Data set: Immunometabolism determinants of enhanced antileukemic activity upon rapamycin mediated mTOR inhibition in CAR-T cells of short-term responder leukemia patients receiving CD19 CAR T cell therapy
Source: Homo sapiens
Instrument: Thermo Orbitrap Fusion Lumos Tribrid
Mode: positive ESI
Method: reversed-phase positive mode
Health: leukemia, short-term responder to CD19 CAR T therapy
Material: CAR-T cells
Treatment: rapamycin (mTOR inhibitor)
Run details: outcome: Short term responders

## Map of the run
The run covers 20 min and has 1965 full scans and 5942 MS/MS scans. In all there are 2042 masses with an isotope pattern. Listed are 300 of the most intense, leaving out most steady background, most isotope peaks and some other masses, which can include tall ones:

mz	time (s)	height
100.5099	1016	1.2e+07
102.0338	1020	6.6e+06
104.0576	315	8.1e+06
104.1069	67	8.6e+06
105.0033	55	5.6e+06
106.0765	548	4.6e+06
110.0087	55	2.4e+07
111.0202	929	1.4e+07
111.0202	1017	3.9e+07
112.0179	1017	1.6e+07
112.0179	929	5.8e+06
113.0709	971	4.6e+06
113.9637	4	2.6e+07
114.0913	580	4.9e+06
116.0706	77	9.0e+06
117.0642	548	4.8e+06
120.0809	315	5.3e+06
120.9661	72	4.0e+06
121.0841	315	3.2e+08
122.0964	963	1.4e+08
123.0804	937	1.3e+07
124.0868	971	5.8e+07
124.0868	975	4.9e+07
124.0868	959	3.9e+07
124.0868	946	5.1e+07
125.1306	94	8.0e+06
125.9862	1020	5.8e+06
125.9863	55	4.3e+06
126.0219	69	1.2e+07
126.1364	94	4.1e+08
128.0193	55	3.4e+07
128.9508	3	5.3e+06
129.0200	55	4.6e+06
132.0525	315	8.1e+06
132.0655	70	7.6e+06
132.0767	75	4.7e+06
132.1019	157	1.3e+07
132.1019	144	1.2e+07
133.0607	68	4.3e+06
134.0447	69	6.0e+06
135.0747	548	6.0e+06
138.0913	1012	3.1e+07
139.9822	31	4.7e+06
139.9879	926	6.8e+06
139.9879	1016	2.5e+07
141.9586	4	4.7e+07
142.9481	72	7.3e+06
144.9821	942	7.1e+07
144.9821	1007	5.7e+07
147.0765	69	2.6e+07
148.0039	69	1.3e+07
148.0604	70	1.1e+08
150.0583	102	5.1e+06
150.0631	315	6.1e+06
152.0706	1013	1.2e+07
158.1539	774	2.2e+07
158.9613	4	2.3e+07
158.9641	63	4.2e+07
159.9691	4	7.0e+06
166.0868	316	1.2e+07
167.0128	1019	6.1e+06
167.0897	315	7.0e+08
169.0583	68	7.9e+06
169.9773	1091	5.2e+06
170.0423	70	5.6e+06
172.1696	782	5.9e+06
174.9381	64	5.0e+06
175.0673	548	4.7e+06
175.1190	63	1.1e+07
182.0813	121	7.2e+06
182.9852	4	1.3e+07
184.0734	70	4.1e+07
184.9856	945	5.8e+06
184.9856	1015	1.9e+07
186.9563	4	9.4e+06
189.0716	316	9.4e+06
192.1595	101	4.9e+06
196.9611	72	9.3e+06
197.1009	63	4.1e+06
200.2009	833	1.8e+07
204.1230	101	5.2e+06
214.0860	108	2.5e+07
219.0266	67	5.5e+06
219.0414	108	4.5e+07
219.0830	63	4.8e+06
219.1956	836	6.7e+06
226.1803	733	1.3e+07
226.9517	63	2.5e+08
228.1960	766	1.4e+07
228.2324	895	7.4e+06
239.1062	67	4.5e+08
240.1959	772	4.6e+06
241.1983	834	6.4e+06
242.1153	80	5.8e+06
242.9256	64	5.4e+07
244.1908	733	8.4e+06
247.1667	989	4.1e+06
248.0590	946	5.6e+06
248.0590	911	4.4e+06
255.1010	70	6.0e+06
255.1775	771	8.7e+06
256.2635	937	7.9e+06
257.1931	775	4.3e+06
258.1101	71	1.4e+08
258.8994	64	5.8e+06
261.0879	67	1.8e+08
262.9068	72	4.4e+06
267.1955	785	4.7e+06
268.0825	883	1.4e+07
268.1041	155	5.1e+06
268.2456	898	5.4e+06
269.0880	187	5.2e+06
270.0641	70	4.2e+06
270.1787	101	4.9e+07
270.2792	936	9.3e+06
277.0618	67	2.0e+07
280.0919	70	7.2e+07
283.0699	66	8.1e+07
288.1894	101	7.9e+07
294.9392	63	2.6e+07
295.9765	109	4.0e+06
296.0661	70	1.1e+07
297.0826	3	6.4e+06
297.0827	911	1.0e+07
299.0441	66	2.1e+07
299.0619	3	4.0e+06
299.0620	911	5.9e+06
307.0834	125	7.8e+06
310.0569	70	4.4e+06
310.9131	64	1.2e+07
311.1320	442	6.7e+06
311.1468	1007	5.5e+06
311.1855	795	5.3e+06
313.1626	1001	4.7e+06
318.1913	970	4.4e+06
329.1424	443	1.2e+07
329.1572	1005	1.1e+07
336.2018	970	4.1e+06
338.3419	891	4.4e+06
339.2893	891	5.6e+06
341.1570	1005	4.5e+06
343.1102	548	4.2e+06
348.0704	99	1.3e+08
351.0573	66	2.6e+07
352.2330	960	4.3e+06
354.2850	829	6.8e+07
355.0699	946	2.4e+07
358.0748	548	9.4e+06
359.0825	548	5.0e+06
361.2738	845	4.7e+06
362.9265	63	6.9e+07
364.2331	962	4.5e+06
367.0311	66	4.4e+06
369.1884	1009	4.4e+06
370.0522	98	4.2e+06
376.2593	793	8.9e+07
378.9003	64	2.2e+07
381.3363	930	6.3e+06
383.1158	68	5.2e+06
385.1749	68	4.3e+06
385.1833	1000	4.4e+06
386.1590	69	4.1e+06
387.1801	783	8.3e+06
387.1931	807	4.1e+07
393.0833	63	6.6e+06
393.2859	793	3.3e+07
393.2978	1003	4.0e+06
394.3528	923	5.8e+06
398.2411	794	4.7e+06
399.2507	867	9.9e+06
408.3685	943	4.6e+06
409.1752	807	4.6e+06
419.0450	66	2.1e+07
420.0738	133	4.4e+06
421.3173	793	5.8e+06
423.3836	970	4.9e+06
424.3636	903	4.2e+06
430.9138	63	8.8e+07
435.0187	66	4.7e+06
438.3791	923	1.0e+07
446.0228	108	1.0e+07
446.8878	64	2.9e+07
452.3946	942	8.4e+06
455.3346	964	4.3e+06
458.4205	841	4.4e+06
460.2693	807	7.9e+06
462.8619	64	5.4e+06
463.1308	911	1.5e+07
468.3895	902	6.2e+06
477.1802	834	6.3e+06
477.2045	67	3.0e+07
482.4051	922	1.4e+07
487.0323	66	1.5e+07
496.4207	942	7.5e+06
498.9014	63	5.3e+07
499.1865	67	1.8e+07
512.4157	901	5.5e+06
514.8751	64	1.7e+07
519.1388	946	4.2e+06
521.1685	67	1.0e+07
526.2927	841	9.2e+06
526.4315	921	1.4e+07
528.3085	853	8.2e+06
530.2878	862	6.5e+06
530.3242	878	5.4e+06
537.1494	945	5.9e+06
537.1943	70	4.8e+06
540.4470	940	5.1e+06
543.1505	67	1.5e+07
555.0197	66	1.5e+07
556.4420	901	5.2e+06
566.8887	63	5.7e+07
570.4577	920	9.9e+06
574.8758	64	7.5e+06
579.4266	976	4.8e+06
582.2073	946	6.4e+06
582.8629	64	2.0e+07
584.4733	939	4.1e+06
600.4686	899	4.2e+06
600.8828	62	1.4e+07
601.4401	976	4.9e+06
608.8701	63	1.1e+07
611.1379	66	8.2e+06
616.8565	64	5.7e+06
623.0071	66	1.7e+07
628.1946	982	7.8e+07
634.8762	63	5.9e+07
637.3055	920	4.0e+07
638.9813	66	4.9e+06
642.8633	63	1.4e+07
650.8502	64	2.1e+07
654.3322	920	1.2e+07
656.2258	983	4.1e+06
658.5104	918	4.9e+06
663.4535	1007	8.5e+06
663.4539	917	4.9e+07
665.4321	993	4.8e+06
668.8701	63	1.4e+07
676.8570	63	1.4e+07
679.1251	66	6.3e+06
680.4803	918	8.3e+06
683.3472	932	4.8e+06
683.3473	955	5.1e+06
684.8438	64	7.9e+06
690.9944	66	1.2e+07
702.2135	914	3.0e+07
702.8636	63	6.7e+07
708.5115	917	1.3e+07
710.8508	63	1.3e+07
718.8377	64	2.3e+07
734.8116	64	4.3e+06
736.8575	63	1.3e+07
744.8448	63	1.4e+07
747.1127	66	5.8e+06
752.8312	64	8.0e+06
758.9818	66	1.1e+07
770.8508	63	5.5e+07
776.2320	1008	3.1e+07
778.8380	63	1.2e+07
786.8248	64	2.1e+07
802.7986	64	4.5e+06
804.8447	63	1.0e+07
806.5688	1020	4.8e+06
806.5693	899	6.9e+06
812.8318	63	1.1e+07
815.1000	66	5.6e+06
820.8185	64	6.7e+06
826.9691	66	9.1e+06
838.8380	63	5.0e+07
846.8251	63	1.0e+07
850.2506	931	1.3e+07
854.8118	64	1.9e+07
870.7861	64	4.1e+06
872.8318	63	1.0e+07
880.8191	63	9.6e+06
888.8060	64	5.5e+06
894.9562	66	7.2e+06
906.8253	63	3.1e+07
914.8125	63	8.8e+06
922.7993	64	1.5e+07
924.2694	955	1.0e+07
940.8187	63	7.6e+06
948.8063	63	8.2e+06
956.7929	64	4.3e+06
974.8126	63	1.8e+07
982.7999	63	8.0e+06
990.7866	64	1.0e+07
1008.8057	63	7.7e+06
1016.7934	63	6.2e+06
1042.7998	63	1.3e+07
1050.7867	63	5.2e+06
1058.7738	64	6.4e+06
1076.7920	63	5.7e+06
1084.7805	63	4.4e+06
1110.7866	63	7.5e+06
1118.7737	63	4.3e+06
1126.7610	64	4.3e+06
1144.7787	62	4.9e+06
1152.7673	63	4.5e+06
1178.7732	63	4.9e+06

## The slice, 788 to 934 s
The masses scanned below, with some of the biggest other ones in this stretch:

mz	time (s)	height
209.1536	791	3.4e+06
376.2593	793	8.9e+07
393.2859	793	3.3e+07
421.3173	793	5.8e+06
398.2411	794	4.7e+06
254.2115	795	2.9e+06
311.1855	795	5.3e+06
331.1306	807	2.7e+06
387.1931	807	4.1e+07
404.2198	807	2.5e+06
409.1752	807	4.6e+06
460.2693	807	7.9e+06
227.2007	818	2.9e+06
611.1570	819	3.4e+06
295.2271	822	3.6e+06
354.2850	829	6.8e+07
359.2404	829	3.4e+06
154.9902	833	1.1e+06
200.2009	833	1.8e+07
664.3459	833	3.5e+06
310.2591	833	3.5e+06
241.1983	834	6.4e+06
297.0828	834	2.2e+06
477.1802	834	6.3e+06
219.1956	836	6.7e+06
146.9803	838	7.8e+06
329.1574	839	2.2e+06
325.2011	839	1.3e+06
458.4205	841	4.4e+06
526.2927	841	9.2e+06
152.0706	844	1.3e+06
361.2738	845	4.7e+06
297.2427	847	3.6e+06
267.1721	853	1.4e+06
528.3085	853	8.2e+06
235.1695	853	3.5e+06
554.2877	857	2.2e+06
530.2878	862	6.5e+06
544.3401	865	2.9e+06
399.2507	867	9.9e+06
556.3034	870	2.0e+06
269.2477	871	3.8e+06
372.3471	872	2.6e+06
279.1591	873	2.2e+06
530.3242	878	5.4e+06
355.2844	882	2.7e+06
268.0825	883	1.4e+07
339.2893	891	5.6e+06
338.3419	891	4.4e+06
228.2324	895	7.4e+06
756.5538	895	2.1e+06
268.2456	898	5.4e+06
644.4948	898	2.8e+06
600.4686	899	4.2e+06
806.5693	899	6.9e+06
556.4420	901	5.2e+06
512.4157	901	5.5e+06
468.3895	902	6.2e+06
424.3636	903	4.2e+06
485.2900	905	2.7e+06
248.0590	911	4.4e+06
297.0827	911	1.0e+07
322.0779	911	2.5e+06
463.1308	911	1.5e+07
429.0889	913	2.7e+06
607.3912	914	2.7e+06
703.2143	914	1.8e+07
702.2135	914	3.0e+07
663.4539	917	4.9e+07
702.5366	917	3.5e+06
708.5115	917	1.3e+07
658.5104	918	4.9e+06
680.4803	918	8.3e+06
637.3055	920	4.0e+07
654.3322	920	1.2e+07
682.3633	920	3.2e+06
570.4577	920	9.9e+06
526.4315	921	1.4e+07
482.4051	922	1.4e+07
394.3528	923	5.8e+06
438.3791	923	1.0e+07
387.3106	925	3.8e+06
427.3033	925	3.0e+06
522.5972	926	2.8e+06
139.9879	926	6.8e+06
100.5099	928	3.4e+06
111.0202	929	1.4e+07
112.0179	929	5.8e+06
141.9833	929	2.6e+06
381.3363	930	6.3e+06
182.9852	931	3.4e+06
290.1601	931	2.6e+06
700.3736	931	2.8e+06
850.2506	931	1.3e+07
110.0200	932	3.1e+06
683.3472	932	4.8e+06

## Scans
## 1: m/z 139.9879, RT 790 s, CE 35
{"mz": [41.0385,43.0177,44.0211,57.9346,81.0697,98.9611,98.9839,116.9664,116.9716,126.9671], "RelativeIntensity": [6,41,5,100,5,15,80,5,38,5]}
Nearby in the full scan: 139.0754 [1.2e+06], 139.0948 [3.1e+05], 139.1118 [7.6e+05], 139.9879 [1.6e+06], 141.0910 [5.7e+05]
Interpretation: Reads as inorganic or metal-containing ion. A better scan would help confirm this.

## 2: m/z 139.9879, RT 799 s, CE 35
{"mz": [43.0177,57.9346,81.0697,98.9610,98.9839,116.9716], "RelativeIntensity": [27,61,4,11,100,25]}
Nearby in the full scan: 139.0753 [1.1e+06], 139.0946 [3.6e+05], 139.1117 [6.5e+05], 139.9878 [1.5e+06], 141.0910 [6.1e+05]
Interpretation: Reads as inorganic or metal-containing ion. A better scan would help confirm this.

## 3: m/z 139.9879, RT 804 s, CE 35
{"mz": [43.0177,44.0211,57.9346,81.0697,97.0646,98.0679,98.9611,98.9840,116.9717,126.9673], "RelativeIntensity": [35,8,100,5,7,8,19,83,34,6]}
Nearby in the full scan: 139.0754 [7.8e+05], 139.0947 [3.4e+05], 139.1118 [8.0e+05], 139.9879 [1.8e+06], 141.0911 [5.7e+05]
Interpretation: Reads as inorganic or metal-containing ion. A better scan would help confirm this.

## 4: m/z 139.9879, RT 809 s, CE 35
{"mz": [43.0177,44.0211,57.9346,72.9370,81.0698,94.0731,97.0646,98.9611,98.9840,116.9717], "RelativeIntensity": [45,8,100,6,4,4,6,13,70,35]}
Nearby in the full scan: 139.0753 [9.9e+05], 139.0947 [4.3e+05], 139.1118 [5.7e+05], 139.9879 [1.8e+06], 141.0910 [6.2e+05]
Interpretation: Reads as inorganic or metal-containing ion. A better scan would help confirm this.

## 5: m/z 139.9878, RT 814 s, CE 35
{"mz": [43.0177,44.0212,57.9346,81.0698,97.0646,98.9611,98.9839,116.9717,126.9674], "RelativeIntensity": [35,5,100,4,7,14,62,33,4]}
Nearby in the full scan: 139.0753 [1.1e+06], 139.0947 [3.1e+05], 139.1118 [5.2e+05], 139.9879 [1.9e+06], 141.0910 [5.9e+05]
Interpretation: Reads as inorganic or metal-containing ion. A better scan would help confirm this.

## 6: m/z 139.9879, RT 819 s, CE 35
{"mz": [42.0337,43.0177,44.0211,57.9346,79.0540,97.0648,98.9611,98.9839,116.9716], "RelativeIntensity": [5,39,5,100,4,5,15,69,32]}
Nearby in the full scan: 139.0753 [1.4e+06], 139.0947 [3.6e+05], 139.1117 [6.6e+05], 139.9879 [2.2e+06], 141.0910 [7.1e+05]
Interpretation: Reads as inorganic or metal-containing ion. A better scan would help confirm this.

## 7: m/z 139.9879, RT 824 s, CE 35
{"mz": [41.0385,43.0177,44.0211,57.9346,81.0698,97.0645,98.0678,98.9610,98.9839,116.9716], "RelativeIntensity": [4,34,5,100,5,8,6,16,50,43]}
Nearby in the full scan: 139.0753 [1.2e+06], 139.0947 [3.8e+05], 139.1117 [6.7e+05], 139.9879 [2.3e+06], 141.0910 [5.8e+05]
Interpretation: Reads as inorganic or metal-containing ion. A better scan would help confirm this.

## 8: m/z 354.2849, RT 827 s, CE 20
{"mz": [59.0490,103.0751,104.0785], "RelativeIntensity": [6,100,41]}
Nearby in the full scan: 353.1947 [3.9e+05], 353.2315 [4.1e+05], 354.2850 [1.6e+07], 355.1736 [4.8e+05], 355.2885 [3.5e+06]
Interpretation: Ion C17H40NO6+, likely [M+NH4]+ of C17H36O6; structure open. A better scan would help confirm this.
Ranked candidates for C17H36O6 [M+NH4]+: CCCCOCCOCCOCOCCOCCOCCCC, p=0.38; something else, p=0.62
Assigned peaks: 59.0490 C3H7O+; 103.0751 C5H11O2+

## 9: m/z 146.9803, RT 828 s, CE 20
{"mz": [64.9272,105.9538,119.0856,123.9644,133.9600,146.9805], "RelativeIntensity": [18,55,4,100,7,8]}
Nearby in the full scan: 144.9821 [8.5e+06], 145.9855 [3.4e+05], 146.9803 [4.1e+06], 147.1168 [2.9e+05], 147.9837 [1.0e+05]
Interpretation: Reads as inorganic or metal-containing ion.

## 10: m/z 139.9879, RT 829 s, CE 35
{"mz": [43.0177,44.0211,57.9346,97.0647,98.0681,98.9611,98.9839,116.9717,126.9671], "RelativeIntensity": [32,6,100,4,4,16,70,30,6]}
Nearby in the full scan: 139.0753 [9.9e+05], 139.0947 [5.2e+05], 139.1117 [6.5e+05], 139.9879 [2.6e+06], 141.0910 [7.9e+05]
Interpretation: Reads as inorganic or metal-containing ion. A better scan would help confirm this.

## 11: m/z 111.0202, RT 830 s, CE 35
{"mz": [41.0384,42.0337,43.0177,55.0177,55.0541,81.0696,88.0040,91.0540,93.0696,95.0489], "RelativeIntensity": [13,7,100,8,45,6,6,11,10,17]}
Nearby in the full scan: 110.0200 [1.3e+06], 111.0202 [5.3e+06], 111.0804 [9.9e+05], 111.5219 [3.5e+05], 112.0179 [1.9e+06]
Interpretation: By mass alone: 55.0177 C3H3O+, 43.0177 C2H3O+.

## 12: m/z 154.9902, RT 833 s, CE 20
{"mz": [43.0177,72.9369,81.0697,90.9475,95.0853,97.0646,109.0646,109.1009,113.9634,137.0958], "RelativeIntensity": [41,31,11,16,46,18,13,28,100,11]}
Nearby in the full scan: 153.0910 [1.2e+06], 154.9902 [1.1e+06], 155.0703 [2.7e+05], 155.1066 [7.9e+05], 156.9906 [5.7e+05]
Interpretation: By mass alone: 43.0177 C2H3O+.

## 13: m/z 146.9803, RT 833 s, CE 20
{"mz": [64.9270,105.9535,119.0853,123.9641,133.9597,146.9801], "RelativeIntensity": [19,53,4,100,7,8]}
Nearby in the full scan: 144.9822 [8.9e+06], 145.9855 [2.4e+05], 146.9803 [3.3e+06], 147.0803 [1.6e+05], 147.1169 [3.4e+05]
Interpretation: Reads as inorganic or metal-containing ion.

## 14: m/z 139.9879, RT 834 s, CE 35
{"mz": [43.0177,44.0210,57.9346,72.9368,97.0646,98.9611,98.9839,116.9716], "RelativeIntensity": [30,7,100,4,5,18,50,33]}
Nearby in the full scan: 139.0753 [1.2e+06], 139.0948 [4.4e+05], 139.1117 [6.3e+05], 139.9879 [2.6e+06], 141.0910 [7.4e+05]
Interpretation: Reads as inorganic or metal-containing ion. A better scan would help confirm this.

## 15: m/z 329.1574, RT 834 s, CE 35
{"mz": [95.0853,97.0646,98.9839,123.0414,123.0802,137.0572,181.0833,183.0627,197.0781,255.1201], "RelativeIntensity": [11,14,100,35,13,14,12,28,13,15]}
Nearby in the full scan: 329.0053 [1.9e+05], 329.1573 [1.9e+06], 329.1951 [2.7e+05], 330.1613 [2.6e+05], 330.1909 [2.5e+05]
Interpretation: Ion C14H26NaO7+, likely [M+Na]+ of C14H26O7; structure open. A better scan would help confirm this.
Assigned peaks: 95.0853 C7H11+; 97.0646 C6H9O+; 123.0414 C5H8NaO2+; 123.0802 C8H11O+; 137.0572 C6H10NaO2+; 181.0833 C8H14NaO3+; 183.0627 C7H12NaO4+; 197.0781 C8H14NaO4+; 255.1201 C11H20NaO5+ (C3H6O2 lost)

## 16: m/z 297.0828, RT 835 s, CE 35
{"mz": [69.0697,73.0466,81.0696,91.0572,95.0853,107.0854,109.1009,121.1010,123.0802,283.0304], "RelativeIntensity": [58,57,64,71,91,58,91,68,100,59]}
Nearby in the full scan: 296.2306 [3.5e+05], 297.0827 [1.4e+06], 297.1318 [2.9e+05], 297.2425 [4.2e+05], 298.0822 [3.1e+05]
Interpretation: By mass alone: 123.0802 C8H11O+, 107.0854 C8H11+, 95.0853 C7H11+, 81.0696 C6H9+, 69.0697 C5H9+.

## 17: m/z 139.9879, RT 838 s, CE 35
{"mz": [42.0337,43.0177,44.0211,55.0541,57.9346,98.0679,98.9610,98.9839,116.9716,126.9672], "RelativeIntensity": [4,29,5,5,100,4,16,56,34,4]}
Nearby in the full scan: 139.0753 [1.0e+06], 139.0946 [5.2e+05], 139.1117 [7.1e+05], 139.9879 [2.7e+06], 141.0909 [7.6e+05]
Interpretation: Reads as inorganic or metal-containing ion. A better scan would help confirm this.

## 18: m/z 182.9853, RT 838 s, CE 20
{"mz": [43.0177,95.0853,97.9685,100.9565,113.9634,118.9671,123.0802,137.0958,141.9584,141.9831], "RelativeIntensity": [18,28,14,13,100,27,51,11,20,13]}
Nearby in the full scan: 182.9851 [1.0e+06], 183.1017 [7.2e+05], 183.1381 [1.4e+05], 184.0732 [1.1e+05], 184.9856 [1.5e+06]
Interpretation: Reads as inorganic or metal-containing ion.

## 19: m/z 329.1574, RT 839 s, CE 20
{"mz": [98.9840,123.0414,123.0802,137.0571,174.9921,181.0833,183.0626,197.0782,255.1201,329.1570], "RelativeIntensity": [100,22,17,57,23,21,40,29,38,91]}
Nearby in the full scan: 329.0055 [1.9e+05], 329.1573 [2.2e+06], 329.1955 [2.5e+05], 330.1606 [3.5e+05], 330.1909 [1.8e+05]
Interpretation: Ion C14H26NaO7+, likely [M+Na]+ of C14H26O7; structure open. A better scan would help confirm this.
Assigned peaks: 123.0414 C5H8NaO2+; 123.0802 C8H11O+; 137.0571 C6H10NaO2+; 181.0833 C8H14NaO3+; 183.0626 C7H12NaO4+; 197.0782 C8H14NaO4+; 255.1201 C11H20NaO5+ (C3H6O2 lost); 329.1570 C14H26NaO7+ precursor

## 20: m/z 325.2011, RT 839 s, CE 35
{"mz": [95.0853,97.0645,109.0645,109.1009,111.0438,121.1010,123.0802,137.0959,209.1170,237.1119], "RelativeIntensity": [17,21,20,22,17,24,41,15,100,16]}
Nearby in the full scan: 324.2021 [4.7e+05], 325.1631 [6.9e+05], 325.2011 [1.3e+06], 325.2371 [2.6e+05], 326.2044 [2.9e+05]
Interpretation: Ion C18H29O5+, likely [M+H]+ of C18H28O5; structure open. The spectrum may be mixed.
Assigned peaks: 95.0853 C7H11+; 97.0645 C6H9O+; 109.0645 C7H9O+; 109.1009 C8H13+; 111.0438 C6H7O2+; 121.1010 C9H13+; 123.0802 C8H11O+; 137.0959 C9H13O+; 209.1170 C12H17O3+; 237.1119 C13H17O4+ (C5H12O lost)

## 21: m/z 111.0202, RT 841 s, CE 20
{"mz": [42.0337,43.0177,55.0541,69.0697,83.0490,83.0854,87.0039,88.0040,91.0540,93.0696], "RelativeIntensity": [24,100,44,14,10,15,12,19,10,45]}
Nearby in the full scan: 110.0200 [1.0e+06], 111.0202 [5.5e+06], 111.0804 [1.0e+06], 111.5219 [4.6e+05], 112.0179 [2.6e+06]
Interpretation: By mass alone: 43.0177 C2H3O+.

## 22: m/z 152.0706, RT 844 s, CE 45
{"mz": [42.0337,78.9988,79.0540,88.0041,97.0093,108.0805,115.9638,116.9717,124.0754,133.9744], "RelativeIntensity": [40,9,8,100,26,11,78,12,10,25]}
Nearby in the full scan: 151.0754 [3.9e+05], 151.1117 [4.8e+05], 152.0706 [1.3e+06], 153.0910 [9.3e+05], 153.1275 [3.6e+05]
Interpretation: Best ion formula, uncertain: C8H10NO2+. Much of the strong signal is not assigned to this ion.

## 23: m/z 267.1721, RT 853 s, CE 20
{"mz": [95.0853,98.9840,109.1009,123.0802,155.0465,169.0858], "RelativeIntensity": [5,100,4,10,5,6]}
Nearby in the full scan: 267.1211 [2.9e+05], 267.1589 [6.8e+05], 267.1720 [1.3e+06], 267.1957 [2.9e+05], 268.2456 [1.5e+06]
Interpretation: [M+H]+ of C12H27O4P; best candidate, uncertain: Tributyl phosphate, CCCCOP(=O)(OCCCC)OCCCC. The spectrum may be mixed.
Ranked candidates for C12H27O4P [M+H]+: Tributyl phosphate, CCCCOP(=O)(OCCCC)OCCCC, p=0.66; something else, p=0.34
Assigned peaks: 95.0853 C7H11+; 98.9840 H4O4P+; 109.1009 C8H13+; 123.0802 C8H11O+; 155.0465 C4H12O4P+

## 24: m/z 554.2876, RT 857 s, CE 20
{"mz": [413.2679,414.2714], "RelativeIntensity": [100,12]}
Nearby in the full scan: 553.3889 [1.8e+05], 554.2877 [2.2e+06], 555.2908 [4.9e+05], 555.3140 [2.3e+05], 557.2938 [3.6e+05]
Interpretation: Losses from the precursor: C2H8NO4P to 413.2679. Formula candidates: C25H45N3NaO7S+ 0.12.

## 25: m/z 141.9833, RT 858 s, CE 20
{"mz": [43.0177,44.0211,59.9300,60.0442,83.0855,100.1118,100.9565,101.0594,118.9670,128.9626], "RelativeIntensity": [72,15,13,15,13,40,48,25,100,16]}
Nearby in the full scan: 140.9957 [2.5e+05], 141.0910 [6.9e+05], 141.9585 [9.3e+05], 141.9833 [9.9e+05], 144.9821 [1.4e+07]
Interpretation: Unassigned. The spectrum may be mixed.

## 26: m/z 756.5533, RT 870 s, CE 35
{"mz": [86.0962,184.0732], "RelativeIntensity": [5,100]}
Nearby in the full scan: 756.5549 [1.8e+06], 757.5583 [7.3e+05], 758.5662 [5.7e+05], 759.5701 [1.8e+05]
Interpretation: Ion C42H79NO8P+, likely [M+H]+ of C42H78NO8P; structure open. Likely class: Glycerophospholipids.
Assigned peaks: 86.0962 C5H12N+; 184.0732 C5H15NO4P+

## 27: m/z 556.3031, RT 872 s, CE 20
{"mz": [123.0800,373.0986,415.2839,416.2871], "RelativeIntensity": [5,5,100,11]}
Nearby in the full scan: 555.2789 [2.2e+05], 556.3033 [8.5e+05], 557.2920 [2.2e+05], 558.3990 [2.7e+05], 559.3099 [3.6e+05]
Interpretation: Best ion formula, uncertain: C28H47NO8P+. Likely class: Glycerophospholipids.
Assigned peaks: 123.0800 C8H11O+; 415.2839 C26H39O4+

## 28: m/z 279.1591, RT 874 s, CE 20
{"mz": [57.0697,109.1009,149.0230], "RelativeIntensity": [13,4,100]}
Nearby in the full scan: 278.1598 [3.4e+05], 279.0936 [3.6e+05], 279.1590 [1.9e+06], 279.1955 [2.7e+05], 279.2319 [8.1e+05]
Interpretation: Tentatively Dibutyl phthalate, CCCCOC(=O)c1ccccc1C(=O)OCCCC or a related isomer (C16H22O4, [M+H]+).
Assigned peaks: 57.0697 C4H9+; 109.1009 C8H13+; 149.0230 C8H5O3+

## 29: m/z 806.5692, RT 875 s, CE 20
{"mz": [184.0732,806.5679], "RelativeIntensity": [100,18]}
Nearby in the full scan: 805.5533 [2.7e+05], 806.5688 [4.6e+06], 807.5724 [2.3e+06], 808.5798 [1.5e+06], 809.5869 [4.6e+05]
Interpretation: Ion C46H81NO8P+, likely [M+H]+ of C46H80NO8P; structure open. A better scan would help confirm this.
Assigned peaks: 184.0732 C5H15NO4P+; 806.5679 C46H81NO8P+ precursor

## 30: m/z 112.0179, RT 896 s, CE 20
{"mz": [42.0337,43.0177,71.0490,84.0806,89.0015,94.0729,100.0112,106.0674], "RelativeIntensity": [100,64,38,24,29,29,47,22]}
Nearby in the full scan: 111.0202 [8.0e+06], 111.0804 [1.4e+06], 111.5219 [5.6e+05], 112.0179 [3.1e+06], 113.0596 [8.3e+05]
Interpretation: No confident match or formula.

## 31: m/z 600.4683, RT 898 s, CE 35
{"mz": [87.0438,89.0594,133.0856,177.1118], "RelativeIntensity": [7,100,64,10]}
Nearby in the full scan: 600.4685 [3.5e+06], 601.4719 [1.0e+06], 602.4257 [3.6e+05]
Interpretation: Likely Polidocanol, CCCCCCCCCCCCOCCOCCOCCOCCOCCOCCOCCOCCOCCO or a close isomer (C30H62O10, [M+NH4]+). Likely class: Organooxygen compounds.
Assigned peaks: 87.0438 C4H7O2+; 89.0594 C4H9O2+; 133.0856 C6H13O3+; 177.1118 C8H17O4+

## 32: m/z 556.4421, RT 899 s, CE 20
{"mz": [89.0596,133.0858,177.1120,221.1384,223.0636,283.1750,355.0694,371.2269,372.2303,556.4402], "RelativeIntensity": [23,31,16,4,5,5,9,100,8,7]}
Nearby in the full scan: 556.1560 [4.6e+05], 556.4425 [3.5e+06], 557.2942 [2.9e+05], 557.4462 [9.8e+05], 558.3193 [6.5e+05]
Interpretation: Tentatively Octaethylene glycol monododecyl ether, CCCCCCCCCCCCOCCOCCOCCOCCOCCOCCOCCOCCO or a related isomer (C28H58O9, [M+NH4]+). Likely class: Organooxygen compounds.
Assigned peaks: 89.0596 C4H9O2+; 133.0858 C6H13O3+; 177.1120 C8H17O4+; 221.1384 C10H21O5+; 283.1750 C12H27O7+; 371.2269 C16H35O9+; 556.4402 C28H62NO9+ precursor

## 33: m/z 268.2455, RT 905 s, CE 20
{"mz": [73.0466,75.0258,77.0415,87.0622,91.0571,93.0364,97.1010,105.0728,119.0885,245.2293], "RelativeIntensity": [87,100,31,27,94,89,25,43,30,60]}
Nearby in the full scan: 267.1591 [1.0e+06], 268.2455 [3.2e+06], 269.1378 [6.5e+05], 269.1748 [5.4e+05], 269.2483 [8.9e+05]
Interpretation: Unknown.

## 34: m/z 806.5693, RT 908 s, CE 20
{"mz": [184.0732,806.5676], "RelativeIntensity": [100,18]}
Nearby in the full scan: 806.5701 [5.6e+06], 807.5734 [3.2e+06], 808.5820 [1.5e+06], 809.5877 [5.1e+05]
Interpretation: Lipid PC 38:6 (C46H80NO8P, [M+H]+); chains and positions are not fixed. A better scan would help confirm this.
Assigned peaks: 184.0732 C5H15NO4P+; 806.5676 C46H81NO8P+ precursor

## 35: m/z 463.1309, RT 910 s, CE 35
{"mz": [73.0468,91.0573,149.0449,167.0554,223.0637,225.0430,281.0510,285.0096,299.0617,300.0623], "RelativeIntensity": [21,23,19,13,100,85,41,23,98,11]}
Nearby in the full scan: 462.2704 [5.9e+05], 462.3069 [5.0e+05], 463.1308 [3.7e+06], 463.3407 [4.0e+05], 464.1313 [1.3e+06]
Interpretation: No annotation.

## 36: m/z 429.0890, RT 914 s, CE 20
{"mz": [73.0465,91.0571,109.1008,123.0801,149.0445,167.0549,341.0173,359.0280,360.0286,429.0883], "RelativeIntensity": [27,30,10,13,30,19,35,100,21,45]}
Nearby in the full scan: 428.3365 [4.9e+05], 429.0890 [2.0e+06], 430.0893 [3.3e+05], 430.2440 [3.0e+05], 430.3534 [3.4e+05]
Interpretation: Reads as siloxane background ion.

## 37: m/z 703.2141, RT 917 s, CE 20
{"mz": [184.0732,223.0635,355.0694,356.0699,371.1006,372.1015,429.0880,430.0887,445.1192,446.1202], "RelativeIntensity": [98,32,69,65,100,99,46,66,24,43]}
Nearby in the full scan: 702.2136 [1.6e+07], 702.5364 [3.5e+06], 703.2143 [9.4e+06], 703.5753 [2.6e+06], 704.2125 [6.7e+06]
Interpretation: No confident match or formula.

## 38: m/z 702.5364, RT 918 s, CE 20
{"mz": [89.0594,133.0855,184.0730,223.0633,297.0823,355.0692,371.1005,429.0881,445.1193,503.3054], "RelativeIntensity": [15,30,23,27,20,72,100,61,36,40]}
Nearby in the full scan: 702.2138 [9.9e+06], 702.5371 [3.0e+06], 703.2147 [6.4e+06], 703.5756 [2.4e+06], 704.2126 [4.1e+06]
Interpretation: Reads as siloxane background ion. The spectrum may be mixed.

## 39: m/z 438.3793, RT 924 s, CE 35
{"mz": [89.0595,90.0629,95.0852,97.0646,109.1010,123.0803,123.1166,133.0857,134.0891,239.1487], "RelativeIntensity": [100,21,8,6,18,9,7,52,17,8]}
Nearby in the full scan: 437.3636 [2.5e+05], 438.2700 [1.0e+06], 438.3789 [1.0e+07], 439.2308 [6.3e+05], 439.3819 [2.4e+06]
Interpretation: Ion C23H52NO6+, likely [M+NH4]+ of C23H48O6; structure open. Likely class: Organooxygen compounds.
Ranked candidates for C23H48O6 [M+NH4]+: 2-[2-[2-[2-(2-tridecoxyethoxy)ethoxy]ethoxy]ethoxy]ethanol, CCCCCCCCCCCCCOCCOCCOCCOCCOCCO, p=0.10; CCCCCCCCCCCC(C)OCCOCCOCCOCCOCCO (in silico), p=0.07; something else, p=0.83
Assigned peaks: 95.0852 C7H11+; 97.0646 C6H9O+; 109.1010 C8H13+; 123.0803 C8H11O+; 123.1166 C9H15+; 239.1487 C10H23O6+

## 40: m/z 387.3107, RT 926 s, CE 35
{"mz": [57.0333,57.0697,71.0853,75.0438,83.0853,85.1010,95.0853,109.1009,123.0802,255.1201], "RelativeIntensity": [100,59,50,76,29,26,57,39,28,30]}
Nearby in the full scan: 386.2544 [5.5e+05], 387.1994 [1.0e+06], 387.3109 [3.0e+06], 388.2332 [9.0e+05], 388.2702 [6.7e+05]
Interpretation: Ion C22H43O5+, likely [M+H]+ of C22H42O5; structure open.
Assigned peaks: 57.0333 C3H5O+; 57.0697 C4H9+; 71.0853 C5H11+; 75.0438 C3H7O2+; 83.0853 C6H11+; 85.1010 C6H13+; 95.0853 C7H11+; 109.1009 C8H13+; 123.0802 C8H11O+

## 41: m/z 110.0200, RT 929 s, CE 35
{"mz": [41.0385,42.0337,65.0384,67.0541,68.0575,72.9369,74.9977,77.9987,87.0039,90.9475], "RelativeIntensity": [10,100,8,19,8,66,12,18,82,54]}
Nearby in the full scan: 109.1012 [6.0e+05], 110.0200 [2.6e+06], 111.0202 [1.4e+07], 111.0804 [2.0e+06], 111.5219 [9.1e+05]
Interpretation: By mass alone: 65.0384 C5H5+, 42.0337 C2H4N+, 41.0385 C3H5+.

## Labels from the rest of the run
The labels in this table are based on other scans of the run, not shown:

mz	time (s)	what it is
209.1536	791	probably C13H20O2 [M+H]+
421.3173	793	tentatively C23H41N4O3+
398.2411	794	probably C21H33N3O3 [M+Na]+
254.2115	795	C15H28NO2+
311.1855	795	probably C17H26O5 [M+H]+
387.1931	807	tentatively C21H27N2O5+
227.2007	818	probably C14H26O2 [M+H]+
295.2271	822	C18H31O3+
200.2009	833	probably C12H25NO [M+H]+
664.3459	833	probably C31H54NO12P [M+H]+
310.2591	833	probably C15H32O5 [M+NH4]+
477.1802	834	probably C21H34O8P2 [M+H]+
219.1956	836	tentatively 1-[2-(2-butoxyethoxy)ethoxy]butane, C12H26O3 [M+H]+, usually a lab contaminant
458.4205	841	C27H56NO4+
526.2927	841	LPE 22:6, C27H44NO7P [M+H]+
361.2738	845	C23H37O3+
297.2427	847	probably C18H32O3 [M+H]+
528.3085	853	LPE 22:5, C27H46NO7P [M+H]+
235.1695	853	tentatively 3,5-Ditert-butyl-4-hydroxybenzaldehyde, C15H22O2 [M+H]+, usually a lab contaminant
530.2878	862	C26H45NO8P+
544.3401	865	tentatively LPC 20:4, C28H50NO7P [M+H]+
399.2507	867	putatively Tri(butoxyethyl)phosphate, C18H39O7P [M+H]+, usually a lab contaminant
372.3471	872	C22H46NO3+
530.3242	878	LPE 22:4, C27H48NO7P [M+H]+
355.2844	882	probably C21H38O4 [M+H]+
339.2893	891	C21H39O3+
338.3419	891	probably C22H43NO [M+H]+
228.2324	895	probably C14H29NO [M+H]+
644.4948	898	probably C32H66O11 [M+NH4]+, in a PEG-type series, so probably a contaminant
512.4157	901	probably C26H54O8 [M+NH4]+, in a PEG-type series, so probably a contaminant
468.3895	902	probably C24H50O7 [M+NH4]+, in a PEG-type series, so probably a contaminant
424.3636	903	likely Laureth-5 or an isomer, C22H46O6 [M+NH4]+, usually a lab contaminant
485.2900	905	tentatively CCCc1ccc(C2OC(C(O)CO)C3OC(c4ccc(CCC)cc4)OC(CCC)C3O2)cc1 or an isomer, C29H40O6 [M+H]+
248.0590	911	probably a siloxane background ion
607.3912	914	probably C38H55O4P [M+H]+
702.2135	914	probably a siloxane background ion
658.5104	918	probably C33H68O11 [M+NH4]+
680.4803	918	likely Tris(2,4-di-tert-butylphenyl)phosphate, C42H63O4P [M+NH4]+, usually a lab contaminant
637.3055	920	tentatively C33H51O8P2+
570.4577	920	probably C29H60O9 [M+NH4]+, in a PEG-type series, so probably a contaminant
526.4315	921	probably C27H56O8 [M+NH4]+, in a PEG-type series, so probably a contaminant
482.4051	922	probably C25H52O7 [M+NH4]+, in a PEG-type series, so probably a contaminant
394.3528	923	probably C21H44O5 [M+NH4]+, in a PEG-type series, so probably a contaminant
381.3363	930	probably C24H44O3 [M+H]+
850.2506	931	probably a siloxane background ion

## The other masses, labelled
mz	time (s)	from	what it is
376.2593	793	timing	probably [M+H]+ of the molecule that gives 398.2411 (C21H33N3O3)
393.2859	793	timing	probably [M+NH4]+ of the molecule that gives 398.2411 (C21H33N3O3)
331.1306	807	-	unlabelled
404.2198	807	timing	probably [M+NH4]+ of the molecule that gives 387.1931 (tentatively C21H26N2O5)
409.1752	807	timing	probably [M+Na]+ of the molecule that gives 387.1931 (tentatively C21H26N2O5)
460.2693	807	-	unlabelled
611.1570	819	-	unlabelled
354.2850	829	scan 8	probably C17H36O6 [M+NH4]+
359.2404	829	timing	probably [M+Na]+ of the molecule that gives 354.2850 (C17H36O6)
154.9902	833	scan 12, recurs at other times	unlabelled (perhaps background, or a peak's tail)
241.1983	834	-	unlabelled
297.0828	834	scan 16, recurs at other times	unlabelled (perhaps background, or a peak's tail)
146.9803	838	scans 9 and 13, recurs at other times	probably an inorganic or metal-containing ion (perhaps background, or a peak's tail)
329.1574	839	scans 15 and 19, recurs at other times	probably C14H26O7 [M+Na]+ (perhaps background, or a peak's tail)
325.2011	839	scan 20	probably C18H28O5 [M+H]+ (the spectrum may be mixed)
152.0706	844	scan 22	tentatively C8H10NO2+ (the spectrum may be mixed)
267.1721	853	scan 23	tentatively Tributyl phosphate, C12H27O4P [M+H]+ (the spectrum may be mixed), usually a lab contaminant
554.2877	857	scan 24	unlabelled
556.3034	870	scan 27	tentatively C28H47NO8P+
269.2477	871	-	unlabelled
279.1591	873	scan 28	tentatively Dibutyl phthalate or an isomer, C16H22O4 [M+H]+, usually a lab contaminant
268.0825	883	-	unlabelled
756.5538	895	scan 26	probably C42H78NO8P [M+H]+
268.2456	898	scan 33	unlabelled
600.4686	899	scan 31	likely Polidocanol or an isomer, C30H62O10 [M+NH4]+, usually a lab contaminant
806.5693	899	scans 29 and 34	likely PC 38:6, C46H80NO8P [M+H]+
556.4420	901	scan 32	tentatively Octaethylene glycol monododecyl ether or an isomer, C28H58O9 [M+NH4]+, usually a lab contaminant
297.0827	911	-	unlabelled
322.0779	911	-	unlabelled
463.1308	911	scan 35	unlabelled
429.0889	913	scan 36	probably a siloxane background ion
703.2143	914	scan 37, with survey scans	probably an isotope peak of 702.2135
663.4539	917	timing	probably [M+H]+ of the molecule that gives 680.4803 (likely Tris(2,4-di-tert-butylphenyl)phosphate), usually a lab contaminant
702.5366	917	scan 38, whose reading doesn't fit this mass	unlabelled
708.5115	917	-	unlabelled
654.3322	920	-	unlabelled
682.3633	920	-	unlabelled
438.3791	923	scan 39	probably C23H48O6 [M+NH4]+, in a PEG-type series, so probably a contaminant
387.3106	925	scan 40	probably C22H42O5 [M+H]+
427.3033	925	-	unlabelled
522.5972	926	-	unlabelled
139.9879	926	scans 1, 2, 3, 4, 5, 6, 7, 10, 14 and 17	probably an inorganic or metal-containing ion
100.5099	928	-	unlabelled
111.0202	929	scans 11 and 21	unlabelled
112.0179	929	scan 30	unlabelled
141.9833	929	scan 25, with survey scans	probably an isotope peak of 139.9879
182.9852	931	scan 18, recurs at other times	probably an inorganic or metal-containing ion (perhaps background, or a peak's tail)
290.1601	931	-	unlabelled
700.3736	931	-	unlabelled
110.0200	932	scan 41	unlabelled
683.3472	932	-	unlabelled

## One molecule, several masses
- At 794 s, 3 masses probably come from one molecule, C21H33N3O3: 398.2411 [M+Na]+, 376.2593 [M+H]+ and 393.2859 [M+NH4]+.
- At 807 s, 3 masses probably come from one molecule, C21H26N2O5: 387.1931 [M+H]+, 409.1752 [M+Na]+ and 404.2198 [M+NH4]+.
- At 829 s, 2 masses probably come from one molecule, C17H36O6: 354.2850 [M+NH4]+ and 359.2404 [M+Na]+.
- At 918 s, 2 masses probably come from one molecule, likely Tris(2,4-di-tert-butylphenyl)phosphate (C42H63O4P), usually a lab contaminant: 680.4803 [M+NH4]+ and 663.4539 [M+H]+.